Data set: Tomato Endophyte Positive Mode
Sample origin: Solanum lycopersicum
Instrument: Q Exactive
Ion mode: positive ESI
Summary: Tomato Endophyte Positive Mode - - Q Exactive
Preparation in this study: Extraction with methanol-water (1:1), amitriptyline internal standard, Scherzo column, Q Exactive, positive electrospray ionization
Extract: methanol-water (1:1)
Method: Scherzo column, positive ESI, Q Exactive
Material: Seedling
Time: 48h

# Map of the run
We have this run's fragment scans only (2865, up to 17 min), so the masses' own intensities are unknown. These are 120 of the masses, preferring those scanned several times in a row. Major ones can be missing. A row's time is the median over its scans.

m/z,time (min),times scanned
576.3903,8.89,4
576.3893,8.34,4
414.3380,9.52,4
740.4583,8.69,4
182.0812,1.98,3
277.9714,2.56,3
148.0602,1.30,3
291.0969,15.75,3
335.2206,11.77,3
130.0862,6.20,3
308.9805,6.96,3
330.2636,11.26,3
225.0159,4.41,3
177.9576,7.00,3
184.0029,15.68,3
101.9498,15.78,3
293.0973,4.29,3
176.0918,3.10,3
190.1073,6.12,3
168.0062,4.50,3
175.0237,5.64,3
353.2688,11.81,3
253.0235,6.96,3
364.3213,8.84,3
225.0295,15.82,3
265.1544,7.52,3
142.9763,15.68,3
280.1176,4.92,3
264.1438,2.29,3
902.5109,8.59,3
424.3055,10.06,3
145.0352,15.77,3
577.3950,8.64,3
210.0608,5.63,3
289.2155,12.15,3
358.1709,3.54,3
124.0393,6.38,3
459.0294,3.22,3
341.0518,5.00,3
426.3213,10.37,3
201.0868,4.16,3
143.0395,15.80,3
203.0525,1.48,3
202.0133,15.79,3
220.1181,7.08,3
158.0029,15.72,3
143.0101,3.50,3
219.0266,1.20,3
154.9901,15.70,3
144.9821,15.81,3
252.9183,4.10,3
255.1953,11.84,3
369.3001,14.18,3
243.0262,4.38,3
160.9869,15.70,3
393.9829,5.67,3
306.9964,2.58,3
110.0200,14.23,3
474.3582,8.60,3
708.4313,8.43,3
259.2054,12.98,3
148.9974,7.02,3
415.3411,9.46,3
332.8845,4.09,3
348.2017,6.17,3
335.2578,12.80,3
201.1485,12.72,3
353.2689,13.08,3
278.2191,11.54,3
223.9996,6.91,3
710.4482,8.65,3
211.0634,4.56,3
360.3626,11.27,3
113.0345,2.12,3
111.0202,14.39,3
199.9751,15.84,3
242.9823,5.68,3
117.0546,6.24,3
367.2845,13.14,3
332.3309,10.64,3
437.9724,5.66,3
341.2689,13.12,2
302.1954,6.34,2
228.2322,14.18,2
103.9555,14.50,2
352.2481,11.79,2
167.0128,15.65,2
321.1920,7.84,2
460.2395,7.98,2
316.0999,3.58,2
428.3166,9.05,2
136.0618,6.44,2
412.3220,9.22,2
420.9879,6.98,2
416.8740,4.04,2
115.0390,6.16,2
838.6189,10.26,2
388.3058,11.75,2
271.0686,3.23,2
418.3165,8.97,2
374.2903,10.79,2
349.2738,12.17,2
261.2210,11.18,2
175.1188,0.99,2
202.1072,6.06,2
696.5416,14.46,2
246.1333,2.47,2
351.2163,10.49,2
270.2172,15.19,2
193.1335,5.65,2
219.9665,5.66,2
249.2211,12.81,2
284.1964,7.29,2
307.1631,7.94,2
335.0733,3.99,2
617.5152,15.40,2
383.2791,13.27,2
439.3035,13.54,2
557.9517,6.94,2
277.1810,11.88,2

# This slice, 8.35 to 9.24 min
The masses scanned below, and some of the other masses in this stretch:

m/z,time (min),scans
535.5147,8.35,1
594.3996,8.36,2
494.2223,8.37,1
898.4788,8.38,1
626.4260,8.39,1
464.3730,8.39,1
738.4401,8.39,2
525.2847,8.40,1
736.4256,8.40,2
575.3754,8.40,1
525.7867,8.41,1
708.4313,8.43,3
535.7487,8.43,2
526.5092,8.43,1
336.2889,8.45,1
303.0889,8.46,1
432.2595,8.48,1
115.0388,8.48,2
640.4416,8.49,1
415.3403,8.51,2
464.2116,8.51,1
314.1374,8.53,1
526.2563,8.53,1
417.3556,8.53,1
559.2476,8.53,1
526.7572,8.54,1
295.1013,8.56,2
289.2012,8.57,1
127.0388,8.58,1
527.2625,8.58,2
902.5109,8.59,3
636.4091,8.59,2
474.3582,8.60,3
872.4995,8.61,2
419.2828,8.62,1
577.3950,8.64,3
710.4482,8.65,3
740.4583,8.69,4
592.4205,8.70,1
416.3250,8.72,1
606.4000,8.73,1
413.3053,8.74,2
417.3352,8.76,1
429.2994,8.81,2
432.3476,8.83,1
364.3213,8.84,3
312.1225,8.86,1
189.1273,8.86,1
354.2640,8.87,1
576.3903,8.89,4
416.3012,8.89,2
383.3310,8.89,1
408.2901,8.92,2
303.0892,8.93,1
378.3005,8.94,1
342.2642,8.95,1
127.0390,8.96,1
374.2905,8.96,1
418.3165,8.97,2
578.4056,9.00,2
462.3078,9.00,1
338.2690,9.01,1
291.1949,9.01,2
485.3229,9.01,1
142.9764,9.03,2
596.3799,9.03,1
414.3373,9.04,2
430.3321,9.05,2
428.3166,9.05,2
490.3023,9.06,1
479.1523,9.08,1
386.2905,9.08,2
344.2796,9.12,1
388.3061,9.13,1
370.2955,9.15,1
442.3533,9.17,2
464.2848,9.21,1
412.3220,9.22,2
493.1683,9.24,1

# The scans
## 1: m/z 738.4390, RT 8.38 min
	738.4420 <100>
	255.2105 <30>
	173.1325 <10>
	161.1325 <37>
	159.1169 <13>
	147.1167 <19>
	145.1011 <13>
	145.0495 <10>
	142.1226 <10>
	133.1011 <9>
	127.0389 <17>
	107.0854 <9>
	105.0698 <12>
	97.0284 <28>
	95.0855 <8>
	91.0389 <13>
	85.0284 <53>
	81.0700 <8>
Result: Ion C39H64NO12+, likely [M+H]+ of C39H63NO12; structure open. (p = 0.77).
Peak assignments:
81.0700 = C6H9+
85.0284 = C4H5O2+
91.0389 = C3H7O3+
95.0855 = C7H11+
97.0284 = C5H5O2+
105.0698 = C8H9+
107.0854 = C8H11+
127.0389 = C6H7O3+
133.1011 = C10H13+
142.1226 = C8H16NO+
145.0495 = C6H9O4+
145.1011 = C11H13+
147.1167 = C11H15+
159.1169 = C12H15+
161.1325 = C12H17+
173.1325 = C13H17+
255.2105 = C19H27+
738.4420 = precursor

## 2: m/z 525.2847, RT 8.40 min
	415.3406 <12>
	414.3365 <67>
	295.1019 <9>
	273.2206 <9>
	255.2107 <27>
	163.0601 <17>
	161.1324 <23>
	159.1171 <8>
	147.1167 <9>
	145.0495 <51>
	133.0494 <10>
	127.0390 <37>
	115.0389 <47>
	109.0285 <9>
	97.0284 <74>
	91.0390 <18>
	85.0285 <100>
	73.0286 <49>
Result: Low-mass fragments fit 161.1324 C12H17+, 159.1171 C12H15+, 147.1167 C11H15+, 127.0390 C6H7O3+, 115.0389 C5H7O3+, 109.0285 C6H5O2+, 97.0284 C5H5O2+, 91.0390 C3H7O3+, 85.0285 C4H5O2+, 73.0286 C3H5O2+.

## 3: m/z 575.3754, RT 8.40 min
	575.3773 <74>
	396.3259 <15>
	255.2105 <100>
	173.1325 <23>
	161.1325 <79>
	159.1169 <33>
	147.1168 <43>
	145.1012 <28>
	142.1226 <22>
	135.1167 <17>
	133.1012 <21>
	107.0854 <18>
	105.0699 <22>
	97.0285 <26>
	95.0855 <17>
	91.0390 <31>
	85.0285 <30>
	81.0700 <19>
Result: Low-mass fragments fit 173.1325 C13H17+, 161.1325 C12H17+, 159.1169 C12H15+, 147.1168 C11H15+, 145.1012 C11H13+, 142.1226 C8H16NO+, 135.1167 C10H15+, 133.1012 C10H13+, 107.0854 C8H11+, 105.0699 C8H9+, 97.0285 C5H5O2+, 95.0855 C7H11+, 91.0390 C3H7O3+, 85.0285 C4H5O2+, 81.0700 C6H9+.

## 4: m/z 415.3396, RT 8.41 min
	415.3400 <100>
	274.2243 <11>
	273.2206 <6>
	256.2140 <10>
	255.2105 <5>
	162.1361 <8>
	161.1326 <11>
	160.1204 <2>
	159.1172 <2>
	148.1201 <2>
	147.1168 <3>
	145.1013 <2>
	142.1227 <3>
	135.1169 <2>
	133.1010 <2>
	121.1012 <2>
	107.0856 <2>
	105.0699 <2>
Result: Ion formula probably C27H44NO2+. The selected precursor is its M+1 isotope peak. (p = 0.89)

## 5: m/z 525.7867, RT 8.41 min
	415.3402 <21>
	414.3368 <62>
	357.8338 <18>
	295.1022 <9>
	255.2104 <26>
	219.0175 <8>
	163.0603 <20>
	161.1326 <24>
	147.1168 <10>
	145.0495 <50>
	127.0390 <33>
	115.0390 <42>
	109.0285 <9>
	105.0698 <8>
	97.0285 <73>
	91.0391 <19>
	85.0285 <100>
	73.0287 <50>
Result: Low-mass fragments fit 163.0603 C6H11O5+, 161.1326 C12H17+, 147.1168 C11H15+, 127.0390 C6H7O3+, 115.0390 C5H7O3+, 109.0285 C6H5O2+, 105.0698 C8H9+, 97.0285 C5H5O2+, 91.0391 C3H7O3+, 85.0285 C4H5O2+, 73.0287 C3H5O2+.

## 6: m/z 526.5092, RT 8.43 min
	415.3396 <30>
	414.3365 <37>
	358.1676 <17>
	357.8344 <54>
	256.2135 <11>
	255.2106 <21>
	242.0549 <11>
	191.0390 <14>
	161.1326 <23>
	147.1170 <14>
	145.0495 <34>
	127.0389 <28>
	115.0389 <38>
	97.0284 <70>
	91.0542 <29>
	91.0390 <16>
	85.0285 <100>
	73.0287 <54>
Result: Low-mass fragments fit 161.1326 C12H17+, 147.1170 C11H15+, 127.0389 C6H7O3+, 115.0389 C5H7O3+, 97.0284 C5H5O2+, 91.0542 C7H7+, 91.0390 C3H7O3+, 85.0285 C4H5O2+, 73.0287 C3H5O2+.

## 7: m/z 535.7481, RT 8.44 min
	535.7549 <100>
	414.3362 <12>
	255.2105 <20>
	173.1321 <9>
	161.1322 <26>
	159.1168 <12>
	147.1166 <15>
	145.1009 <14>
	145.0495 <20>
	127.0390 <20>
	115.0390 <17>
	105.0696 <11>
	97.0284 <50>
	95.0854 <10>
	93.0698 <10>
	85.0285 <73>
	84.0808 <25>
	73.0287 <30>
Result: Low-mass fragments fit 173.1321 C13H17+, 161.1322 C12H17+, 159.1168 C12H15+, 147.1166 C11H15+, 145.1009 C11H13+, 127.0390 C6H7O3+, 115.0390 C5H7O3+, 105.0696 C8H9+, 97.0284 C5H5O2+, 95.0854 C7H11+, 93.0698 C7H9+, 85.0285 C4H5O2+, 84.0808 C5H10N+, 73.0287 C3H5O2+.

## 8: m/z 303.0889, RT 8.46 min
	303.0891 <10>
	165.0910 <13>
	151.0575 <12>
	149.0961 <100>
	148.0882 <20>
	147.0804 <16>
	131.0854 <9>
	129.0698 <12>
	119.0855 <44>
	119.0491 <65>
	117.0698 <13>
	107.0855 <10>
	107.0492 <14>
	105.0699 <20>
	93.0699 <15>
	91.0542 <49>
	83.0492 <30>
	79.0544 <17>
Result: Ranked ion formulas (unconfirmed): C13H19O6S+, score 0.78; C16H16ClN2O2+, score 0.20. If right, neutral C13H18O6S, [M+H]+. If C13H19O6S+: assigned ions: 165.0910 C10H13O2+, 151.0575 C9H11S+, 149.0961 C10H13O+, 147.0804 C10H11O+, 131.0854 C10H11+, 129.0698 C10H9+, 119.0855 C9H11+, 119.0491 C8H7O+, 117.0698 C9H9+, 107.0855 C8H11+, 107.0492 C7H7O+, 105.0699 C8H9+, 93.0699 C7H9+, 91.0542 C7H7+, 83.0492 C5H7O+, 79.0544 C6H7+.

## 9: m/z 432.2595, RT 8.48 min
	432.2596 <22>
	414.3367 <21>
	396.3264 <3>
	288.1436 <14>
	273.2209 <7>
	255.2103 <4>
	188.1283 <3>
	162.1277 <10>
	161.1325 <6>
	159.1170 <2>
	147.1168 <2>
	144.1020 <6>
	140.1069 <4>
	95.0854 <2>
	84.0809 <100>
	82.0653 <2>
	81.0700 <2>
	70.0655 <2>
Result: Low-mass fragments fit 162.1277 C11H16N+, 161.1325 C12H17+, 144.1020 C7H14NO2+, 84.0809 C5H10N+. Ranked ion formulas (unconfirmed): C21H38NO8+, score 0.48.

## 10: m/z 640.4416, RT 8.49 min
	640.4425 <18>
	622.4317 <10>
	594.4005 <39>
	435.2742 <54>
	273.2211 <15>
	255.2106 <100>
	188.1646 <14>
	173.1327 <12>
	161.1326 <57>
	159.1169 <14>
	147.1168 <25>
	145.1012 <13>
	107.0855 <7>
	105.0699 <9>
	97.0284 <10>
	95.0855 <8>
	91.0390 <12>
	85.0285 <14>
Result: Ion formula probably C35H62NO9+. (p = 0.74).
Peak assignments:
85.0285 = C4H5O2+
91.0390 = C3H7O3+
95.0855 = C7H11+
97.0284 = C5H5O2+
105.0699 = C8H9+
107.0855 = C8H11+
145.1012 = C11H13+
147.1168 = C11H15+
159.1169 = C12H15+
161.1326 = C12H17+
173.1327 = C13H17+
188.1646 = C10H22NO2+
255.2106 = C19H27+
273.2211 = C19H29O+
435.2742 = C25H39O6+
594.4005 = C33H56NO8+ (C2H6O lost)
622.4317 = C35H60NO8+ (H2O lost)
640.4425 = precursor

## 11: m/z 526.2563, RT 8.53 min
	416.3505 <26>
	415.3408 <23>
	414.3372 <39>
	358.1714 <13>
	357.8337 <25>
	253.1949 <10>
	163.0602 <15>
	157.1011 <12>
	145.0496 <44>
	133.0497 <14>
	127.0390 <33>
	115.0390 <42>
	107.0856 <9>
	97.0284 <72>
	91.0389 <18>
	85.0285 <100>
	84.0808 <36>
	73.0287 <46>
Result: Low-mass fragments fit 157.1011 C12H13+, 133.0497 C5H9O4+, 127.0390 C6H7O3+, 115.0390 C5H7O3+, 107.0856 C8H11+, 97.0284 C5H5O2+, 91.0389 C3H7O3+, 85.0285 C4H5O2+, 84.0808 C5H10N+, 73.0287 C3H5O2+.

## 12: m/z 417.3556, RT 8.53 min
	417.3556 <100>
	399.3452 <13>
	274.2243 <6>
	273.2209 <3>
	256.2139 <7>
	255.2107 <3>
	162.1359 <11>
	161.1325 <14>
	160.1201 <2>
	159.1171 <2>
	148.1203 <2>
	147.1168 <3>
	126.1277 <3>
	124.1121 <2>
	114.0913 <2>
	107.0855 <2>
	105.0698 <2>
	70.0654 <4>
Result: Tentatively Tomatidine, CC1CCC2(NC1)OC1CC3C4CCC5CC(O)CCC5(C)C4CCC3(C)C1C2C (C27H45NO2, [M+H]+). The selected precursor is its M+1 isotope peak. (p = 0.53)

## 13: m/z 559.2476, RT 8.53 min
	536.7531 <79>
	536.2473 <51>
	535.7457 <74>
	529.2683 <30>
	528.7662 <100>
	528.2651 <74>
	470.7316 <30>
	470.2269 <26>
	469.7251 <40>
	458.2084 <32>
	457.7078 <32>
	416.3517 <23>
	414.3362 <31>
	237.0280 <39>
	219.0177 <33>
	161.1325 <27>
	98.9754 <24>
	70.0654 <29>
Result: Low-mass fragments fit 161.1325 C12H17+, 70.0654 C4H8N+.

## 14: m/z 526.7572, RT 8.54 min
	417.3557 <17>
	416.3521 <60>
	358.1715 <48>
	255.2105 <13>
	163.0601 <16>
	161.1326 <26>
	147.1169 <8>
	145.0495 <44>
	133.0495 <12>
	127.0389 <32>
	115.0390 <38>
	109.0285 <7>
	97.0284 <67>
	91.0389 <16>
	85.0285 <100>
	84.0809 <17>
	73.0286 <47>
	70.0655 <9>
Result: Low-mass fragments fit 161.1326 C12H17+, 147.1169 C11H15+, 127.0389 C6H7O3+, 115.0390 C5H7O3+, 109.0285 C6H5O2+, 97.0284 C5H5O2+, 91.0389 C3H7O3+, 85.0285 C4H5O2+, 84.0809 C5H10N+, 73.0286 C3H5O2+, 70.0655 C4H8N+.

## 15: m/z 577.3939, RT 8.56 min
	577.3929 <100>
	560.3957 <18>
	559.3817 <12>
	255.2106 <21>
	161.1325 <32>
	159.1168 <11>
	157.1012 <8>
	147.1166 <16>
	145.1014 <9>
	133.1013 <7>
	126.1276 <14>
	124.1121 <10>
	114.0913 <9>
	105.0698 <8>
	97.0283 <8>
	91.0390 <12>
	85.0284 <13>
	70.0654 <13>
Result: Ion C33H54NO7+, likely [M+H]+ of C33H53NO7; structure open. (p = 0.85) Class: Steroids and steroid derivatives. The selected precursor is its M+1 isotope peak.

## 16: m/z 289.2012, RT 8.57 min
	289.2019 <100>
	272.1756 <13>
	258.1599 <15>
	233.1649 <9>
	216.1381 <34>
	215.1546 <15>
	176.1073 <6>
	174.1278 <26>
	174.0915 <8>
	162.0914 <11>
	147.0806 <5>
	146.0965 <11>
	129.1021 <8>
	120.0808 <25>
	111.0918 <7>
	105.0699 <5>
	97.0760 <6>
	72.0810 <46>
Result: Losses from the precursor: NH3 to 272.1756, CH5N to 258.1599. Ranked ion formulas (unconfirmed): C16H25N4O+, score 0.75. If right, neutral C16H24N4O, [M+H]+. If C16H25N4O+: fragments: 272.1756 C16H22N3O+, 258.1599 C15H20N3O+, 233.1649 C14H21N2O+, 216.1381 C14H18NO+, 215.1546 C14H19N2+, 176.1073 C11H14NO+, 174.1278 C12H16N+, 174.0915 C11H12NO+, 162.0914 C10H12NO+, 147.0806 C10H11O+, 146.0965 C10H12N+, 129.1021 C6H13N2O+, 120.0808 C8H10N+, 111.0918 C6H11N2+, 105.0699 C8H9+, 97.0760 C5H9N2+, 72.0810 C4H10N+.

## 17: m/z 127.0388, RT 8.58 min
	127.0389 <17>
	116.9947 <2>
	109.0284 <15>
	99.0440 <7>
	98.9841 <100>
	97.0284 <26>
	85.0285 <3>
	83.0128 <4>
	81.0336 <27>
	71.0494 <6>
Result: The ion is C6H7O3+. Possibly formed in the source. Some main peaks are unassigned, so the spectrum may be mixed.

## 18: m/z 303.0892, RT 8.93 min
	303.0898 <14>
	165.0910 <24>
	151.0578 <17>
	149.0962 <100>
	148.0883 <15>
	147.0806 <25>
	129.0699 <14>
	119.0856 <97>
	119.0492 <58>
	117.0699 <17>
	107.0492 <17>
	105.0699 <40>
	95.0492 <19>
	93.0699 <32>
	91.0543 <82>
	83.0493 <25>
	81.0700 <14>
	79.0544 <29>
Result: Ion formula probably C13H19O6S+. This ion alone may not settle the call. (p = 0.60).
Peak assignments:
79.0544 = C6H7+
81.0700 = C6H9+
83.0493 = C5H7O+
91.0543 = C7H7+
93.0699 = C7H9+
95.0492 = C6H7O+
105.0699 = C8H9+
107.0492 = C7H7O+
117.0699 = C9H9+
119.0492 = C8H7O+
119.0856 = C9H11+
129.0699 = C10H9+
147.0806 = C10H11O+
148.0883 = C10H12O+•
149.0962 = C10H13O+
151.0578 = C9H11S+
165.0910 = C10H13O2+
303.0898 = precursor

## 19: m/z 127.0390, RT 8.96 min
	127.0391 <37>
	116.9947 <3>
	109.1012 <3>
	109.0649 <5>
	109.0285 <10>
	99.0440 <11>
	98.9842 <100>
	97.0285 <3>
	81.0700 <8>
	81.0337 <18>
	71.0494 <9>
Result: The ion is C6H7O3+. Possibly formed in the source. Some main peaks are unassigned, so the spectrum may be mixed.

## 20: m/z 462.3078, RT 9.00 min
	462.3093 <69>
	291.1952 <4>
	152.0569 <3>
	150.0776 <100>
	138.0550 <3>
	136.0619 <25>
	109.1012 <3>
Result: Low-mass fragments fit 150.0776 C6H8N5+, 136.0619 C5H6N5+. Ranked ion formulas (unconfirmed): C24H40N5O4+, score 0.17.

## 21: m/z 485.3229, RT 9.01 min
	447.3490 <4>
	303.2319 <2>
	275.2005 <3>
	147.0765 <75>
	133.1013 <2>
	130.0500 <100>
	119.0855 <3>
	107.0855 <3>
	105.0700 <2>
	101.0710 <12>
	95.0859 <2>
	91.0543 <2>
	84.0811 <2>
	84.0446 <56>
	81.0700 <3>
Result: Ion C25H45N2O7+, likely [M+H]+ of C25H44N2O7; structure open. (p = 0.78).
Peak assignments:
84.0446 = C4H6NO+
101.0710 = C4H9N2O+
130.0500 = C5H8NO3+
147.0765 = C5H11N2O3+

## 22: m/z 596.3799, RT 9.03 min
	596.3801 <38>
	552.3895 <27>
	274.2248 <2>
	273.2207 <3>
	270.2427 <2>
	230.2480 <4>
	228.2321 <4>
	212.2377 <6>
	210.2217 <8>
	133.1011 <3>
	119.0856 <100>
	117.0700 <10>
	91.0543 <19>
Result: Losses from the precursor: CO2 to 552.3895. Ranked ion formulas (unconfirmed): C32H54NO9+, score 0.71. If C32H54NO9+: assigned product ions: 552.3895 C31H54NO7+, 212.2377 C14H30N+, 210.2217 C14H28N+, 119.0856 C9H11+, 117.0700 C9H9+, 91.0543 C7H7+.

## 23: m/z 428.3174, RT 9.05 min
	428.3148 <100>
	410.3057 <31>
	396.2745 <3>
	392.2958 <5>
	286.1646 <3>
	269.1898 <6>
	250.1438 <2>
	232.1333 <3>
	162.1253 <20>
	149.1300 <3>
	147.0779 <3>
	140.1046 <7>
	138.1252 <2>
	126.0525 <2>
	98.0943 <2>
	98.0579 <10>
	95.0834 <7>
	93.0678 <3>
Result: Ion formula probably C27H42NO3+. A better scan would help confirm this. (p = 0.73).
Peak assignments:
232.1333 = C14H18NO2+
250.1438 = C14H20NO3+
269.1898 = C19H25O+
392.2958 = C27H38NO+ (2 H2O lost)
410.3057 = C27H40NO2+ (H2O lost)
428.3148 = precursor

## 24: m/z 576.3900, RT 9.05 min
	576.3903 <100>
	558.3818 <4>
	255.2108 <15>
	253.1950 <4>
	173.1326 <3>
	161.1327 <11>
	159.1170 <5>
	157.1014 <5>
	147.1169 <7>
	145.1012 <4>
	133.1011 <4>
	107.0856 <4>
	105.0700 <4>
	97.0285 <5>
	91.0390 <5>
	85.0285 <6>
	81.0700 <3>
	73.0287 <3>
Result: Ion C33H54NO7+, likely [M+H]+ of C33H53NO7; structure open. (p = 0.91). Class: Steroids and steroid derivatives.
Peak assignments:
73.0287 = C3H5O2+
81.0700 = C6H9+
85.0285 = C4H5O2+
91.0390 = C3H7O3+
97.0285 = C5H5O2+
105.0700 = C8H9+
107.0856 = C8H11+
133.1011 = C10H13+
145.1012 = C11H13+
147.1169 = C11H15+
157.1014 = C12H13+
159.1170 = C12H15+
161.1327 = C12H17+
173.1326 = C13H17+
253.1950 = C19H25+
255.2108 = C19H27+
576.3903 = precursor

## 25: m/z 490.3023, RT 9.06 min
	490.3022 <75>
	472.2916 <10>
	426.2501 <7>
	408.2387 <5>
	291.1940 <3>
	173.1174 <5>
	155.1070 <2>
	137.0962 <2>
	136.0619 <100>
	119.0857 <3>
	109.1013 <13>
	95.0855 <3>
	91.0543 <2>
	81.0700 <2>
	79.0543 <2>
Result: Ion C25H40N5O5+, likely [M+H]+ of C25H39N5O5; structure open. (p = 0.79).
Peak assignments:
109.1013 = C8H13+
136.0619 = C5H6N5+
173.1174 = C9H17O3+
408.2387 = C23H30N5O2+
426.2501 = C23H32N5O3+
472.2916 = C25H38N5O4+ (H2O lost)
490.3022 = precursor

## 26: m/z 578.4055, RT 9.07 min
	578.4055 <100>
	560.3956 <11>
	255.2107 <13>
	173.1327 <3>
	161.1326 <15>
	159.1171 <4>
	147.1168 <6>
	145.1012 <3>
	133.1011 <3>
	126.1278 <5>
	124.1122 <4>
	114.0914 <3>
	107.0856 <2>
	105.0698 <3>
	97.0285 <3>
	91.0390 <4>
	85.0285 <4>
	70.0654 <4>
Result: The ion is C33H56NO7+. (p = 1.00). Class: Steroids and steroid derivatives.
Peak assignments:
70.0654 = C4H8N+
85.0285 = C4H5O2+
91.0390 = C3H7O3+
97.0285 = C5H5O2+
105.0698 = C8H9+
107.0856 = C8H11+
114.0914 = C6H12NO+
124.1122 = C8H14N+
126.1278 = C8H16N+
133.1011 = C10H13+
145.1012 = C11H13+
147.1168 = C11H15+
159.1171 = C12H15+
161.1326 = C12H17+
173.1327 = C13H17+
255.2107 = C19H27+
560.3956 = C33H54NO6+ (H2O lost)
578.4055 = precursor

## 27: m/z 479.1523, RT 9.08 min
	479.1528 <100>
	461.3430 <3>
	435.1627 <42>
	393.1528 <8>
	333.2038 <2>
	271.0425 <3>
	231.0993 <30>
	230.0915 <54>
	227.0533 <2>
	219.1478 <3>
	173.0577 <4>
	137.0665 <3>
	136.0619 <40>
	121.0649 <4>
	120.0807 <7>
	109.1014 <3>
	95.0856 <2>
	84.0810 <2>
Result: Losses from the precursor: CO2 to 435.1627, C3H2O3 to 393.1528. Low-mass fragments fit 136.0619 C5H6N5+, 121.0649 C8H9O+, 120.0807 C8H10N+, 109.1014 C8H13+.

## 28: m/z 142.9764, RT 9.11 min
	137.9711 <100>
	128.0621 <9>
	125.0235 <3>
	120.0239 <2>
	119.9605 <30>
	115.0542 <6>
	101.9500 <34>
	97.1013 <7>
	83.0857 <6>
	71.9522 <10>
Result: Likely inorganic or metal-containing ion. (p = 0.80)

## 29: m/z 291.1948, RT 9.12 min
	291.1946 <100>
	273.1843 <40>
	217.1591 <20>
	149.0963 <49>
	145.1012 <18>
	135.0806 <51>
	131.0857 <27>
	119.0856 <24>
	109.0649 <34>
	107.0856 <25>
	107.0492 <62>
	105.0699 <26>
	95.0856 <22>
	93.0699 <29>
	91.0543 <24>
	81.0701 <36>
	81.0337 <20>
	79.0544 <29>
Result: The ion is C18H27O3+. (p = 1.00).
Peak assignments:
79.0544 = C6H7+
81.0337 = C5H5O+
81.0701 = C6H9+
91.0543 = C7H7+
93.0699 = C7H9+
95.0856 = C7H11+
105.0699 = C8H9+
107.0492 = C7H7O+
107.0856 = C8H11+
109.0649 = C7H9O+
119.0856 = C9H11+
131.0857 = C10H11+
135.0806 = C9H11O+
145.1012 = C11H13+
149.0963 = C10H13O+
217.1591 = C15H21O+ (C3H6O2 lost)
273.1843 = C18H25O2+ (H2O lost)
291.1946 = precursor

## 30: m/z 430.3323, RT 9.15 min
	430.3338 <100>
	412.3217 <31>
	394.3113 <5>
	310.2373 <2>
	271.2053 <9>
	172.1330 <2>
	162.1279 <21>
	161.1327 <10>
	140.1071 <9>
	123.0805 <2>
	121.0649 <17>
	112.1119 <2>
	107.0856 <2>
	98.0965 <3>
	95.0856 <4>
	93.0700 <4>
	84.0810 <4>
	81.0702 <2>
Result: The ion is C27H44NO3+. (p = 1.00). Class: Steroids and steroid derivatives.
Peak assignments:
81.0702 = C6H9+
84.0810 = C5H10N+
93.0700 = C7H9+
95.0856 = C7H11+
98.0965 = C6H12N+
107.0856 = C8H11+
112.1119 = C7H14N+
121.0649 = C8H9O+
123.0805 = C8H11O+
140.1071 = C8H14NO+
161.1327 = C12H17+
162.1279 = C11H16N+
172.1330 = C9H18NO2+
271.2053 = C19H27O+
310.2373 = C18H32NO3+
394.3113 = C27H40NO+ (2 H2O lost)
412.3217 = C27H42NO2+ (H2O lost)
430.3338 = precursor

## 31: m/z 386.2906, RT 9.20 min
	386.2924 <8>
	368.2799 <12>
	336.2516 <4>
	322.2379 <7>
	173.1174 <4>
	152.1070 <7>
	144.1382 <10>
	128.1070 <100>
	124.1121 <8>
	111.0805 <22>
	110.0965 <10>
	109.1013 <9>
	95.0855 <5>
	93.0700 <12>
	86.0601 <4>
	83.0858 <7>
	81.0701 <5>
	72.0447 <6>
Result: Ion C21H40NO5+, likely [M+H]+ of C21H39NO5; structure open. (p = 0.89).
Peak assignments:
72.0447 = C3H6NO+
81.0701 = C6H9+
83.0858 = C6H11+
86.0601 = C4H8NO+
93.0700 = C7H9+
95.0855 = C7H11+
109.1013 = C8H13+
110.0965 = C7H12N+
111.0805 = C7H11O+
124.1121 = C8H14N+
128.1070 = C7H14NO+
144.1382 = C8H18NO+
152.1070 = C9H14NO+
173.1174 = C9H17O3+
322.2379 = C19H32NO3+
368.2799 = C21H38NO4+ (H2O lost)
386.2924 = precursor

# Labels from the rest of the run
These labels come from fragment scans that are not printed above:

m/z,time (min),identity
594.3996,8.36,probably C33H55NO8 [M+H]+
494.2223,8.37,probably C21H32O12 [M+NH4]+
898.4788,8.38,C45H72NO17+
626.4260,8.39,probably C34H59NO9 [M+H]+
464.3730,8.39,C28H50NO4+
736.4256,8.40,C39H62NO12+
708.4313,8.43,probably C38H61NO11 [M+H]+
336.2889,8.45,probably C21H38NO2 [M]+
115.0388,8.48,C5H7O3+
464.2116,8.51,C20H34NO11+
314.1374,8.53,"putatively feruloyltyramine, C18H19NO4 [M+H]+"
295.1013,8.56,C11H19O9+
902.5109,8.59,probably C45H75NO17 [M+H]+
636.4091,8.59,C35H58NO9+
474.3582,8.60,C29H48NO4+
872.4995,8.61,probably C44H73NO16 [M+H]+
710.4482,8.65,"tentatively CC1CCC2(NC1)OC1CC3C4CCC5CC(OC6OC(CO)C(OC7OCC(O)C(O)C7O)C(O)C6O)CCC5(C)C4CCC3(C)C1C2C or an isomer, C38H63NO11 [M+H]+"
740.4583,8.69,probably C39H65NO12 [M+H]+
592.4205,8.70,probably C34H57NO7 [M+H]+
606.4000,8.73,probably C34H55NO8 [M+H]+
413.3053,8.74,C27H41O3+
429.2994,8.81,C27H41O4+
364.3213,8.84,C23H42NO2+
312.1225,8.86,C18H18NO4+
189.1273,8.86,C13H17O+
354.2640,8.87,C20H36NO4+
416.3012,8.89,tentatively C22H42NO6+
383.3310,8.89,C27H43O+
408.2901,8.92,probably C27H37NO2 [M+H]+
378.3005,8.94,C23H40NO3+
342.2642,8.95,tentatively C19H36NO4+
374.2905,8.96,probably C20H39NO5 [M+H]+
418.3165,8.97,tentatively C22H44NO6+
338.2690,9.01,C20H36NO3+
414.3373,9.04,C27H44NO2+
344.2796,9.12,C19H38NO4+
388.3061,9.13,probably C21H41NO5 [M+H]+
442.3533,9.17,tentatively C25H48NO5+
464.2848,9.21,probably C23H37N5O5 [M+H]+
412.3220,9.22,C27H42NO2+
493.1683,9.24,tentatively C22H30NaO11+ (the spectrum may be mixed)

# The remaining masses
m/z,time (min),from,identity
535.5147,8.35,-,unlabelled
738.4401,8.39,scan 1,probably C39H63NO12 [M+H]+
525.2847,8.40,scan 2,unlabelled
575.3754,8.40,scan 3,unlabelled
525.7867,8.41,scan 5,unlabelled
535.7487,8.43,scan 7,unlabelled
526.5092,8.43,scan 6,unlabelled
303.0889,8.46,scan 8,unlabelled
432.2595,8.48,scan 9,unlabelled
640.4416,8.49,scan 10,tentatively C35H62NO9+
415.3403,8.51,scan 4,perhaps an isotope peak of C27H44NO2+
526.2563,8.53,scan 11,unlabelled
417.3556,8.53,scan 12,perhaps an isotope peak of C27H46NO2+
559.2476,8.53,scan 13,unlabelled
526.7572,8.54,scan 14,unlabelled
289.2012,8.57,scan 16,unlabelled
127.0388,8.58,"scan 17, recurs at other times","probably C6H7O3+ (the spectrum may be mixed) (perhaps background, or a peak's tail)"
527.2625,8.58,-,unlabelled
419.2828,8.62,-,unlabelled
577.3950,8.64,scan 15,perhaps an isotope peak of C33H54NO7+
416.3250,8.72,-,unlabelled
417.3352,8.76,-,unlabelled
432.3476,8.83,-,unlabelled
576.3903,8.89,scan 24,probably C33H53NO7 [M+H]+
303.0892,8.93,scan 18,tentatively C13H19O6S+
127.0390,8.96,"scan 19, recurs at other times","probably C6H7O3+ (the spectrum may be mixed) (perhaps background, or a peak's tail)"
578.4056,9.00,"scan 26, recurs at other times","C33H56NO7+ (perhaps background, or a peak's tail)"
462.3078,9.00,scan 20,unlabelled
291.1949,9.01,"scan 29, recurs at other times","C18H27O3+ (perhaps background, or a peak's tail)"
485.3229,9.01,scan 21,probably C25H44N2O7 [M+H]+
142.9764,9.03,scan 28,probably an inorganic or metal-containing ion
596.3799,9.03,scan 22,unlabelled
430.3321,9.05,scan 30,C27H44NO3+
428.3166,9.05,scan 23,tentatively C27H42NO3+
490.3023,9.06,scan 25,probably C25H39N5O5 [M+H]+
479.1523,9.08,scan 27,unlabelled
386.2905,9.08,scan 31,probably C21H39NO5 [M+H]+
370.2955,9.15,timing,probably [M+H-H2O]+ of the molecule that gives 388.3061 (C21H41NO5)

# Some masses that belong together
- At 9.13 min, 2 masses probably come from one molecule, C21H41NO5: 388.3061 [M+H]+ and 370.2955 [M+H-H2O]+.